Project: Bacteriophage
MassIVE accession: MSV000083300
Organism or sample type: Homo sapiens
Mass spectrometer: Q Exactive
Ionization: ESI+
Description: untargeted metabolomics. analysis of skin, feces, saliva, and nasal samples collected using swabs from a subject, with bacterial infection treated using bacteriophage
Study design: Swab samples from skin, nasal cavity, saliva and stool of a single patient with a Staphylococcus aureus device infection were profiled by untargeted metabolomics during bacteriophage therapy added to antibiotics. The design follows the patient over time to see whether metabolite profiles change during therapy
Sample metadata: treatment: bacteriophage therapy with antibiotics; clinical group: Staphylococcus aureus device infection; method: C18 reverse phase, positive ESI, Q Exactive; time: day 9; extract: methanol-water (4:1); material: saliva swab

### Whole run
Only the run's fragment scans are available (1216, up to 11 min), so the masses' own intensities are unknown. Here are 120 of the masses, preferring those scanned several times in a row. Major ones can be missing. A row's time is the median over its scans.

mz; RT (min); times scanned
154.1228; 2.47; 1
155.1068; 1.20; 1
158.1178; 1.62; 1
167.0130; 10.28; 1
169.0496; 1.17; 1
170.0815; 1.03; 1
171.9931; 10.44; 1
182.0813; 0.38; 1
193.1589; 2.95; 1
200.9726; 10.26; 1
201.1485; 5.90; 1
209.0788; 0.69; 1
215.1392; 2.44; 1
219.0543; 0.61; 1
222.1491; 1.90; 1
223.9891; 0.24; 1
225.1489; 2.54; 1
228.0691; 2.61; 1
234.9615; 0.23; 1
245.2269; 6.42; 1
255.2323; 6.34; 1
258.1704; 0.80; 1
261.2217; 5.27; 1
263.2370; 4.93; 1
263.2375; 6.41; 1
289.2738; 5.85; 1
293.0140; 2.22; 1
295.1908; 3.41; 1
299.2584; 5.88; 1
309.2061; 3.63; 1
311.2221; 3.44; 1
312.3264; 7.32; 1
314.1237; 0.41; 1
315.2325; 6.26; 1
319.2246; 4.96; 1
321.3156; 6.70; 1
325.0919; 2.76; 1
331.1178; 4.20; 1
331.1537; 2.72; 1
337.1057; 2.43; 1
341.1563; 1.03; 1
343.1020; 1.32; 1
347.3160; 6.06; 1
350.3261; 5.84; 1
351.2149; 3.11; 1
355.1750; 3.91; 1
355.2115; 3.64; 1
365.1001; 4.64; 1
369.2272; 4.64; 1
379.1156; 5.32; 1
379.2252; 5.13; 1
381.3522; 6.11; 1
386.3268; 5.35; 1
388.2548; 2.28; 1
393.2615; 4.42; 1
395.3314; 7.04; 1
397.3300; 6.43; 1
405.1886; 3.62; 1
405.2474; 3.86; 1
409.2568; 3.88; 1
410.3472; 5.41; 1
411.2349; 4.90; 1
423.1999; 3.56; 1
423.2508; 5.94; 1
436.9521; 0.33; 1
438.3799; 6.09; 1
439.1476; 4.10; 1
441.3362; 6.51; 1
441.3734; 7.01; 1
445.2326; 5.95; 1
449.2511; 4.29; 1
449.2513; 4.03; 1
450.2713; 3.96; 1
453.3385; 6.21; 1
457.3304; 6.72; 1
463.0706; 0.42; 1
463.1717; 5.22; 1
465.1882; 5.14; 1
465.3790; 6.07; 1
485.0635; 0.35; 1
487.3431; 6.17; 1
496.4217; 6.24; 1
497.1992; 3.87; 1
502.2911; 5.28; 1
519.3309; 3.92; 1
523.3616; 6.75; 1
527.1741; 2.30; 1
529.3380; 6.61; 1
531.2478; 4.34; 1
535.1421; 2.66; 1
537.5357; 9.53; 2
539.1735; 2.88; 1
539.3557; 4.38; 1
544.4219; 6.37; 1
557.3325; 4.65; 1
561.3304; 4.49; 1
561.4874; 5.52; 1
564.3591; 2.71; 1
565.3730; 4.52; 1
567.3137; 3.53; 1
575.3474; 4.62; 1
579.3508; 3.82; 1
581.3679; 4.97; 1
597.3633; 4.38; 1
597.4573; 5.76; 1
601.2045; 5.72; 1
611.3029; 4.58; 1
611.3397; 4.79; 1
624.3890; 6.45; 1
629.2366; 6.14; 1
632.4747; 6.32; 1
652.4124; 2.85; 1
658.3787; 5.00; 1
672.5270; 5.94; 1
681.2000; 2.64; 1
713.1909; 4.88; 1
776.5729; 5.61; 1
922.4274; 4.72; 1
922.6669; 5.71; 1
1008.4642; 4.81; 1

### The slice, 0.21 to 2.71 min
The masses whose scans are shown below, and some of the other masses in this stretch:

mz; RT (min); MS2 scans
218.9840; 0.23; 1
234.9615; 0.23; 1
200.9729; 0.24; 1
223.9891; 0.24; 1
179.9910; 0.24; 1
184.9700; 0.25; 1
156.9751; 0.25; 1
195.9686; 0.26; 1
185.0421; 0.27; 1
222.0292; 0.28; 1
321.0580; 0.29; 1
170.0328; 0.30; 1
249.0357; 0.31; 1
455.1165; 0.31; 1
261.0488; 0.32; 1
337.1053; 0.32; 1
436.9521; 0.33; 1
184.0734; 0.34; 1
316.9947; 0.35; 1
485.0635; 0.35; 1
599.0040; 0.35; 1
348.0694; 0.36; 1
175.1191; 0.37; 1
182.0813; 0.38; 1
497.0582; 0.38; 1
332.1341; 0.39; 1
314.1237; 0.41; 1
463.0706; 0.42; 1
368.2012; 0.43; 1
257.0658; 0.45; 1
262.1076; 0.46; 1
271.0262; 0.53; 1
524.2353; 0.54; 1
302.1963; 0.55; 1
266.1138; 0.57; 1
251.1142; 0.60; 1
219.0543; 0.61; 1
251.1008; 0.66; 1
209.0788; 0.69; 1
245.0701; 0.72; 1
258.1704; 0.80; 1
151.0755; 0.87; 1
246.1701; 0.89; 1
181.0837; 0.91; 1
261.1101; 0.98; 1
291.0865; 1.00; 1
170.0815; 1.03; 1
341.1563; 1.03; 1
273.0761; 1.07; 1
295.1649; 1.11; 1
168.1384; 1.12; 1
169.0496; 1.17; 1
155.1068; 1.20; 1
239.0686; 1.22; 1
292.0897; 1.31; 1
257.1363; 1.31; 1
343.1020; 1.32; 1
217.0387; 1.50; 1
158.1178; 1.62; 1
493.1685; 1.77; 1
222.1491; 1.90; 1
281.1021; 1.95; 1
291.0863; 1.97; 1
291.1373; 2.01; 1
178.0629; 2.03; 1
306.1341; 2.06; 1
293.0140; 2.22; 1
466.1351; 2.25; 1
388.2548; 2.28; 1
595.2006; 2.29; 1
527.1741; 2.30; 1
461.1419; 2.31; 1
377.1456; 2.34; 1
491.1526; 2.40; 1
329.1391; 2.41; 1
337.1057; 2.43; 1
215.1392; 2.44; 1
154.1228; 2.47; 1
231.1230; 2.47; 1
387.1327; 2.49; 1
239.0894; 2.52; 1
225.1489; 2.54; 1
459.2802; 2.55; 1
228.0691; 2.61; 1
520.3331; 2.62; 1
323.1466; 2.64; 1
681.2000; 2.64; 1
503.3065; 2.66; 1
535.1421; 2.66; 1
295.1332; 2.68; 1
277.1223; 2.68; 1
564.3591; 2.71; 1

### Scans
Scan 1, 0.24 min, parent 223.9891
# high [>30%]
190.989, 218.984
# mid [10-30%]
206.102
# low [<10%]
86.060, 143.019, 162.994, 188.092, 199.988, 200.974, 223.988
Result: Likely metal adduct ion.

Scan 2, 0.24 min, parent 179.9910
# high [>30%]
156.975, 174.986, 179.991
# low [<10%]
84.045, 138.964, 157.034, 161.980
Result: Likely inorganic or metal-containing ion.

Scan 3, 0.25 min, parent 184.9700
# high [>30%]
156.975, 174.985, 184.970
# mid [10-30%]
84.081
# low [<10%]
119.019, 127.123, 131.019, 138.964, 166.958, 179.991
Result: Likely inorganic or metal-containing ion.

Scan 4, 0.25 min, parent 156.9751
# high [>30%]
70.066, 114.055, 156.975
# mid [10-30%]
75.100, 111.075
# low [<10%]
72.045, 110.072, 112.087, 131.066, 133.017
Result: Not annotated.

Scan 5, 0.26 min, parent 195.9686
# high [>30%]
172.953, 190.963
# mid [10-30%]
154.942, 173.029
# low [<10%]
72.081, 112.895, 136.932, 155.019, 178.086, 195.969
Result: Likely inorganic or metal-containing ion.

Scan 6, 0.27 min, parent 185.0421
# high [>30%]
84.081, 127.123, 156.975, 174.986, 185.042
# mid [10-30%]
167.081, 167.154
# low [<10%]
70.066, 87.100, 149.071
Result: No confident match or formula.

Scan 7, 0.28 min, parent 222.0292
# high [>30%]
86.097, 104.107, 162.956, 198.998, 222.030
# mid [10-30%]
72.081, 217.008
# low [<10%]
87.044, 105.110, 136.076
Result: Phosphocholine, C[N+](C)(C)CCOP(=O)([O-])O; C5H14NO4P, [M+K]+. No standard was run.
Candidates for C5H14NO4P [M+K]+, with the chance of each:
Phosphocholine, C[N+](C)(C)CCOP(=O)([O-])O, p=0.95
none of these, p=0.05
Fragment ions:
72.081: C4H10N+
86.097: C5H12N+
104.107: C5H14NO+ choline
162.956: C2H5KO4P+ (C3H9N lost)
222.030: C5H14KNO4P+ (precursor)

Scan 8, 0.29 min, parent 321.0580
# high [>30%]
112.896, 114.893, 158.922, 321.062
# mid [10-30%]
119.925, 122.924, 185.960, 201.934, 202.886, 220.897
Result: Likely inorganic or metal-containing ion.

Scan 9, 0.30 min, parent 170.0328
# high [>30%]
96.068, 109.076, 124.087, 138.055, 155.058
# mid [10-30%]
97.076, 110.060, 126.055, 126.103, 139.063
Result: Not annotated.

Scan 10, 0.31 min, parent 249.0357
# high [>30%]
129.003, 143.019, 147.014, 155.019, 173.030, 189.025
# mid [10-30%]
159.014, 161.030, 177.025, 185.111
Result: Not annotated.

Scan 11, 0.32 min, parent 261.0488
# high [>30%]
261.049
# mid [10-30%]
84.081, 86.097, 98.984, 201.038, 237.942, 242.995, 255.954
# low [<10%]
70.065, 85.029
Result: Low-mass fragments fit 85.029 C4H5O2+, 70.065 C4H8N+. Possible markers: 70.065 (proline immonium).

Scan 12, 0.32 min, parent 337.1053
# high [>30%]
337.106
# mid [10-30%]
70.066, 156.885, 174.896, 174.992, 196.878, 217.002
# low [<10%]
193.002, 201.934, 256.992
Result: Low-mass fragments fit 70.066 C4H8N+. Possible markers: 70.066 (proline immonium).

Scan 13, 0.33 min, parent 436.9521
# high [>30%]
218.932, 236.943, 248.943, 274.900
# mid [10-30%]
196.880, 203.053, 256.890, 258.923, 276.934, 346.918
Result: Likely inorganic or metal-containing ion.

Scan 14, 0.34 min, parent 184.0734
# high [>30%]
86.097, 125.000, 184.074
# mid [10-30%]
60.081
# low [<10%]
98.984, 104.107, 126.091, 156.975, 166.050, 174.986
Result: Comes out with scan 7, and the two masses fit one molecule, C5H14NO4P, as [M+K]+ there and [M+H]+ here. Without that clue: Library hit: Phosphocholine; C5H15NO4P; [M]+; C[N+](C)(C)CCOP(=O)(O)O. Regioisomers cannot be ruled out by MS2. Belongs to Organic nitrogen compounds > Organonitrogen compounds.
Fragment ions:
60.081: C3H10N+ protonated trimethylamine
86.097: C5H12N+ (H3PO4 lost)
98.984: H4O4P+ (C5H11N lost)
104.107: C5H14NO+ choline
125.000: C2H6O4P+ (C3H9N lost)
184.074: C5H15NO4P+ (precursor)

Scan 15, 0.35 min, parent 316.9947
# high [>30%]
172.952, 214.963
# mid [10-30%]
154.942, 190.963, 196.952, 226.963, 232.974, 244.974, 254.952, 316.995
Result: Likely inorganic or metal-containing ion.

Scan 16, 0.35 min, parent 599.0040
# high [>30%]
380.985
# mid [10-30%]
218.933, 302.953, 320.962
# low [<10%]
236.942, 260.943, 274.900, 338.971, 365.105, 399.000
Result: Likely inorganic or metal-containing ion.

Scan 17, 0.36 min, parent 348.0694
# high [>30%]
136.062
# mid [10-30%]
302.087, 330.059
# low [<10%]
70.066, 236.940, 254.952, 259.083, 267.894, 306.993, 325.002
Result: Likely inorganic or metal-containing ion. This scan alone may not settle the call.

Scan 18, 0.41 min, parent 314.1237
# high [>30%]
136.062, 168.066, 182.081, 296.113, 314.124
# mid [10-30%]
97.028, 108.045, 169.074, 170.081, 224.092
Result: The ion is C14H20NO7+. This ion alone may not settle the call.
Fragment ions:
97.028: C5H5O2+
108.045: C6H6NO+
168.066: C8H10NO3+
169.074: C8H11NO3+•
170.081: C8H12NO3+
182.081: C9H12NO3+
224.092: C11H14NO4+ (C3H6O3 lost)
296.113: C14H18NO6+ (H2O lost)
314.124: C14H20NO7+ (precursor)

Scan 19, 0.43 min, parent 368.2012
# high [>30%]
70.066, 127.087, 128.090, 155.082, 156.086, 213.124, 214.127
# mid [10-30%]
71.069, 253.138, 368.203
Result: [M+H]+ of C17H26N4O5; a weak lead is NCC(=O)N1CCCC1C(=O)N1CCCC1C(=O)N1CCCC1C(=O)O or something close to it. Class: Polypeptides. The selected precursor is its M+1 isotope peak.

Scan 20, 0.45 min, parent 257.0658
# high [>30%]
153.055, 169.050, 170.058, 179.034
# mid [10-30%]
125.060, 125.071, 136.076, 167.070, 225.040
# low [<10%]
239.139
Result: Ion formula probably C11H13O7+.
Fragment ions:
125.060: C7H9O2+
153.055: C8H9O3+
167.070: C9H11O3+ (C2H2O4 lost)
169.050: C8H9O4+ (C3H4O3 lost)
170.058: C8H10O4+•
179.034: C9H7O4+ (C2H6O3 lost)
225.040: C10H9O6+ (CH4O lost)

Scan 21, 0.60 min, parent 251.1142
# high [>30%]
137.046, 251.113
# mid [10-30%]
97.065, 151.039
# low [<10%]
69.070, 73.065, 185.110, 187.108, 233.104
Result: The ion is C11H15N4O3+.
Fragment ions:
73.065: C4H9O+
97.065: C6H9O+
137.046: C5H5N4O+
151.039: C8H7O3+
251.113: C11H15N4O3+ (precursor)

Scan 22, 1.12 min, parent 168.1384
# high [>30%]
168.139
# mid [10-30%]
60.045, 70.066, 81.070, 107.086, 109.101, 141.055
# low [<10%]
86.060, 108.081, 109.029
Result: The ion is C10H18NO+.
Fragment ions:
60.045: C2H6NO+
70.066: C4H8N+ (C6H10O lost)
81.070: C6H9+ (C4H9NO lost)
86.060: C4H8NO+ (C6H10 lost)
107.086: C8H11+ (C2H7NO lost)
108.081: C7H10N+ (C3H8O lost)
109.101: C8H13+ (C2H5NO lost)
168.139: C10H18NO+ (precursor)

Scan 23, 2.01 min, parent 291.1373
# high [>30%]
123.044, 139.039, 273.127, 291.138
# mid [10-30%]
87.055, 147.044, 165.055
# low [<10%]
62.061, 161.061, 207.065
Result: Formula only (level 4): C12H22N2O4S, [M+H]+.
Fragment ions:
62.061: C2H8NO+
87.055: C3H7N2O+
123.044: C7H7O2+
139.039: C7H7O3+
147.044: C9H7O2+
161.061: C10H9O2+
165.055: C9H9O3+
273.127: C12H21N2O3S+ (H2O lost)
291.138: C12H23N2O4S+ (precursor)

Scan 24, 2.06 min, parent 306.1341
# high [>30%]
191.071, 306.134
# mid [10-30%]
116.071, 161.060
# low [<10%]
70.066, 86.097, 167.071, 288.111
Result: The ion is C16H20NO5+. Class: Carboxylic acids and derivatives.
Fragment ions:
70.066: C4H8N+
86.097: C5H12N+
116.071: C5H10NO2+
161.060: C10H9O2+
167.071: C9H11O3+
191.071: C11H11O3+
306.134: C16H20NO5+ (precursor)

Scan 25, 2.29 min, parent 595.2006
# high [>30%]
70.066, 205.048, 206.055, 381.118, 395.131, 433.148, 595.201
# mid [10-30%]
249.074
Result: Precursor loses C6H10O5 to 433.148. Low-mass fragments fit 70.066 C4H8N+. Possible markers: 70.066 (proline immonium).

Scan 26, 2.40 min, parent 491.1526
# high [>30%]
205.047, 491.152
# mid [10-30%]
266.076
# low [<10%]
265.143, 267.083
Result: Ion C22H28NaO11+, likely [M+Na]+ of C22H28O11; structure open.
Candidates for C22H28O11 [M+Na]+, with the chance of each:
COc1cc(C(=O)C(CO)Oc2c(OC)cc(C(O)C(O)CO)cc2OC)cc(OC)c1O (in silico), p=0.19
none of these, p=0.81
Fragment ions:
205.047: C9H10NaO4+
266.076: C11H15NaO6+•
491.152: C22H28NaO11+ (precursor)

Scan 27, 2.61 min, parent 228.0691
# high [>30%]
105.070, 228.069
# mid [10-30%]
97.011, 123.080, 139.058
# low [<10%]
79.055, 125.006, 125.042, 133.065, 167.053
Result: Ion formula probably C10H14NO3S+.
Fragment ions:
79.055: C6H7+
97.011: C5H5S+
105.070: C8H9+
123.080: C8H11O+
125.006: C6H5OS+
125.042: C7H9S+
133.065: C9H9O+ (CH5NO2S lost)
139.058: C8H11S+ (C2H3NO3 lost)
167.053: C9H11OS+ (CH3NO2 lost)
228.069: C10H14NO3S+ (precursor)

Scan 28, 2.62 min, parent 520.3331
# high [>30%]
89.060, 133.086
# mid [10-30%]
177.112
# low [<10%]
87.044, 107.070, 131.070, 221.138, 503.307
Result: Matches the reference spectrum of undecaethylene glycol. Formula C22H46O12, ion [M+NH4]+, structure OCCOCCOCCOCCOCCOCCOCCOCCOCCOCCOCCO. Class: Organic oxygen compounds / Organooxygen compounds.
Fragment ions:
87.044: C4H7O2+
89.060: C4H9O2+ from *CCOCCO
131.070: C6H11O3+
133.086: C6H13O3+ from *CCOCCOCCO
177.112: C8H17O4+ from *CCOCCOCCOCCO
221.138: C10H21O5+ from *CCOCCOCCOCCOCCO
503.307: C22H47O12+ (NH3 lost)

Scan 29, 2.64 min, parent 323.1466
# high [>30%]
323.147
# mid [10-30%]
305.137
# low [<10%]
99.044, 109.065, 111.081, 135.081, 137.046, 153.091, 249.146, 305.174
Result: Ion C15H24NaO6+, likely [M+Na]+ of C15H24O6; structure open.
Fragment ions:
99.044: C5H7O2+
109.065: C7H9O+
249.146: C13H22NaO3+ (C2H2O3 lost)
305.137: C15H22NaO5+ (H2O lost)
323.147: C15H24NaO6+ (precursor)

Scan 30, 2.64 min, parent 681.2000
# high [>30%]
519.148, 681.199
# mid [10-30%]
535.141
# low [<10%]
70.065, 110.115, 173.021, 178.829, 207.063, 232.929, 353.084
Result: The ion is C29H38NaO17+.
Fragment ions:
173.021: C8H6NaO3+
207.063: C9H12NaO4+
353.084: C14H18NaO9+
519.148: C23H28NaO12+
535.141: C23H28NaO13+
681.199: C29H38NaO17+ (precursor)

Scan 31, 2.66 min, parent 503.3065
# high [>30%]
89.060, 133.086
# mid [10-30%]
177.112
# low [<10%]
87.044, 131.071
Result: Elutes with scan 28, and the two masses fit one molecule, C22H46O12, as [M+NH4]+ there and [M+H]+ here. Level 2: undecaethylene glycol | C22H46O12 | [M+H]+ | C(COCCOCCOCCOCCOCCOCCOCCOCCOCCO)OCCO. Class: Organic oxygen compounds > Organooxygen compounds.
Fragment ions:
87.044: C4H7O2+
89.060: C4H9O2+ from *CCOCCO
131.071: C6H11O3+
133.086: C6H13O3+ from *CCOCCOCCO
177.112: C8H17O4+ from *CCOCCOCCOCCO

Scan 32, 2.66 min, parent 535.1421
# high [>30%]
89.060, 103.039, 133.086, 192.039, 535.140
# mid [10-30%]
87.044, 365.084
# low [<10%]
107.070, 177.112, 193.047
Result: Ion C23H28NaO13+, likely [M+Na]+ of C23H28O13; structure open. Class: Tannins.
Candidates for C23H28O13 [M+Na]+, with the chance of each:
COc1cc(OC2OC(COC(=O)c3cc(OC)c(O)c(OC)c3)C(O)C(O)C2O)cc(OC)c1O (in silico), p=0.15
COc1cc(C(=O)OCC2OC(Oc3c(OC)cc(O)cc3OC)C(O)C(O)C2O)cc(OC)c1O, p=0.13
COc1cc(C(=O)OCC2OC(Oc3cc(O)c(OC)c(OC)c3)C(O)C(O)C2O)cc(OC)c1O, p=0.09
none of these, p=0.63
Fragment ions:
87.044: C4H7O2+
89.060: C4H9O2+
103.039: C4H7O3+
107.070: C4H11O3+
133.086: C6H13O3+
177.112: C8H17O4+
192.039: C8H9NaO4+•
193.047: C8H10NaO4+
365.084: C15H18NaO9+
535.140: C23H28NaO13+ (precursor)

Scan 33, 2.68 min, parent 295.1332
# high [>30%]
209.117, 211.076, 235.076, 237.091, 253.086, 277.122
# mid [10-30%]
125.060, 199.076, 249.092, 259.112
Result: The ion is C19H19O3+.
Fragment ions:
125.060: C7H9O2+
199.076: C13H11O2+ (C6H8O lost)
211.076: C14H11O2+ (C5H8O lost)
235.076: C16H11O2+ (C3H8O lost)
237.091: C16H13O2+ (C3H6O lost)
249.092: C17H13O2+ (C2H6O lost)
253.086: C16H13O3+ (C3H6 lost)
259.112: C19H15O+ (2 H2O lost)
277.122: C19H17O2+ (H2O lost)

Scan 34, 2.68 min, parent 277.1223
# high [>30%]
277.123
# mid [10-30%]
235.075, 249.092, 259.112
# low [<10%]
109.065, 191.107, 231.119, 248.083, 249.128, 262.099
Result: The ion is C19H17O2+.
Fragment ions:
109.065: C7H9O+
235.075: C16H11O2+ (C3H6 lost)
248.083: C17H12O2+•
249.092: C17H13O2+ (C2H4 lost)
249.128: C18H17O+ (CO lost)
259.112: C19H15O+ (H2O lost)
262.099: C18H14O2+•
277.123: C19H17O2+ (precursor)

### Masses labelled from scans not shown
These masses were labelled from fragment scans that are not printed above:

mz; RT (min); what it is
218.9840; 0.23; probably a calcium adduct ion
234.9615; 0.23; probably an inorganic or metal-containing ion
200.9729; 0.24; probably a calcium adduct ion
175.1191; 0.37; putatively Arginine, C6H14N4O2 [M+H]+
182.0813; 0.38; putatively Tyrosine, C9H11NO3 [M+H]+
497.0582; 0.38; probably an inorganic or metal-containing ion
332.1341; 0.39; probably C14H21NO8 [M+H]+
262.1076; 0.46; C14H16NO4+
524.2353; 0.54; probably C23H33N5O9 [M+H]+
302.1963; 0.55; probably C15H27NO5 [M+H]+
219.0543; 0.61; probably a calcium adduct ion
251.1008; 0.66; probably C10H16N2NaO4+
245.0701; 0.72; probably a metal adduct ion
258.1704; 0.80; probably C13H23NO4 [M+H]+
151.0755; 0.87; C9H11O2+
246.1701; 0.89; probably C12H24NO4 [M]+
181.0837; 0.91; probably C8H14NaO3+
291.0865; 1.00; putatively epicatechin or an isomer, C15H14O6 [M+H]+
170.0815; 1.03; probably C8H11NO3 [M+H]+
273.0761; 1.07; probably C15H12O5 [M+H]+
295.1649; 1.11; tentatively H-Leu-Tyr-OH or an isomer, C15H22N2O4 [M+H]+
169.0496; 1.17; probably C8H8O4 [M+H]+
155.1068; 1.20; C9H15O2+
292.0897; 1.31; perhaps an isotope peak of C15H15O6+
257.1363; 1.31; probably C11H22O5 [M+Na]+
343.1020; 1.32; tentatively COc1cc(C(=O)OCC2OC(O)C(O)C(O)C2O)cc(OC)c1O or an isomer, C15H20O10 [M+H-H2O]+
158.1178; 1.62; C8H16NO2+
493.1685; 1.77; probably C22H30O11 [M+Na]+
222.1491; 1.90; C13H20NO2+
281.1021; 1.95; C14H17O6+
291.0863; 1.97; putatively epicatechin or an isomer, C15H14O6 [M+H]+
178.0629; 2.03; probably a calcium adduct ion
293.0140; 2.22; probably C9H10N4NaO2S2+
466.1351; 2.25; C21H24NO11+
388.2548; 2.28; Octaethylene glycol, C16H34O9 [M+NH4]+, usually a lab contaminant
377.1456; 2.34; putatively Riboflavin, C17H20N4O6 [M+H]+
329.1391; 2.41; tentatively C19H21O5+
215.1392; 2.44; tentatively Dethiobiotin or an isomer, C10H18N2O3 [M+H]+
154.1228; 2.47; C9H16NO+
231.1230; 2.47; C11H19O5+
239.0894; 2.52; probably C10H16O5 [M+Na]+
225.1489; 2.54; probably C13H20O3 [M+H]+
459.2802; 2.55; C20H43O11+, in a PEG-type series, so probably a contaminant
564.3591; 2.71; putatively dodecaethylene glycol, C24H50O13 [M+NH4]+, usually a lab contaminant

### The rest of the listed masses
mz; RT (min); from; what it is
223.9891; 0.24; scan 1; probably a metal adduct ion
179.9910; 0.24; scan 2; probably an inorganic or metal-containing ion
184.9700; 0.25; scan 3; probably an inorganic or metal-containing ion
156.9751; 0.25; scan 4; unassigned
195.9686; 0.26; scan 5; probably an inorganic or metal-containing ion
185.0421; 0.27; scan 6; unassigned
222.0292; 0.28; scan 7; Phosphocholine, C5H14NO4P [M+K]+
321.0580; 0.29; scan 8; probably an inorganic or metal-containing ion
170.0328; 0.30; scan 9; unassigned
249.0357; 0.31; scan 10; unassigned
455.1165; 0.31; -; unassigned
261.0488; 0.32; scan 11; unassigned
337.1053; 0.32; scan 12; unassigned
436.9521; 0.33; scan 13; probably an inorganic or metal-containing ion
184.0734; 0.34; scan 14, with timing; putatively Phosphocholine, C5H15NO4P [M]+, though it may just be [M+H]+ of the molecule that gives 222.0292 (Phosphocholine)
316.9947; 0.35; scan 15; probably an inorganic or metal-containing ion
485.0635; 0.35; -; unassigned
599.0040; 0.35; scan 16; probably an inorganic or metal-containing ion
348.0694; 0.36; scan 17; probably an inorganic or metal-containing ion
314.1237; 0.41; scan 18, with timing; probably [M+H-H2O]+ of the molecule that gives 332.1341 (C14H21NO8)
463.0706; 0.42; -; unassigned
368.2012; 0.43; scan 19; perhaps an isotope peak of C17H27N4O5+
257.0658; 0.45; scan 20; tentatively C11H13O7+
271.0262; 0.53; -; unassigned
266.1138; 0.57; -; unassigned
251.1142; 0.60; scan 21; C11H15N4O3+
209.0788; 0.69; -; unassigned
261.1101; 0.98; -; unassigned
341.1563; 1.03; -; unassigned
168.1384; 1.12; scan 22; C10H18NO+
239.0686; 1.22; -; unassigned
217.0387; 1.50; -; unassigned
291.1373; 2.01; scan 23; probably C12H22N2O4S [M+H]+
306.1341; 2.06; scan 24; C16H20NO5+
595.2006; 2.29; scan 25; unassigned
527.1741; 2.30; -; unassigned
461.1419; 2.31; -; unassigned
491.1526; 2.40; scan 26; probably C22H28O11 [M+Na]+
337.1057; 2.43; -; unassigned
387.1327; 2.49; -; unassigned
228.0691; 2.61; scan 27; tentatively C10H14NO3S+
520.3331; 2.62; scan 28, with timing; probably [M+NH4]+ of the molecule that gives 503.3065 (putatively undecaethylene glycol), usually a lab contaminant
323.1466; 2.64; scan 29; probably C15H24O6 [M+Na]+
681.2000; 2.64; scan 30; C29H38NaO17+
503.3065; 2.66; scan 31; putatively undecaethylene glycol, C22H46O12 [M+H]+, usually a lab contaminant
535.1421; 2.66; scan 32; probably C23H28O13 [M+Na]+
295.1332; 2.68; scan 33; C19H19O3+
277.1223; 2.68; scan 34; C19H17O2+

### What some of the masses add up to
- At 0.39 min, 2 masses probably come from one molecule, C14H21NO8: 332.1341 [M+H]+ and 314.1237 [M+H-H2O]+.
- At 2.66 min, 2 masses probably come from one molecule, putatively undecaethylene glycol (C22H46O12), usually a lab contaminant: 503.3065 [M+H]+ and 520.3331 [M+NH4]+.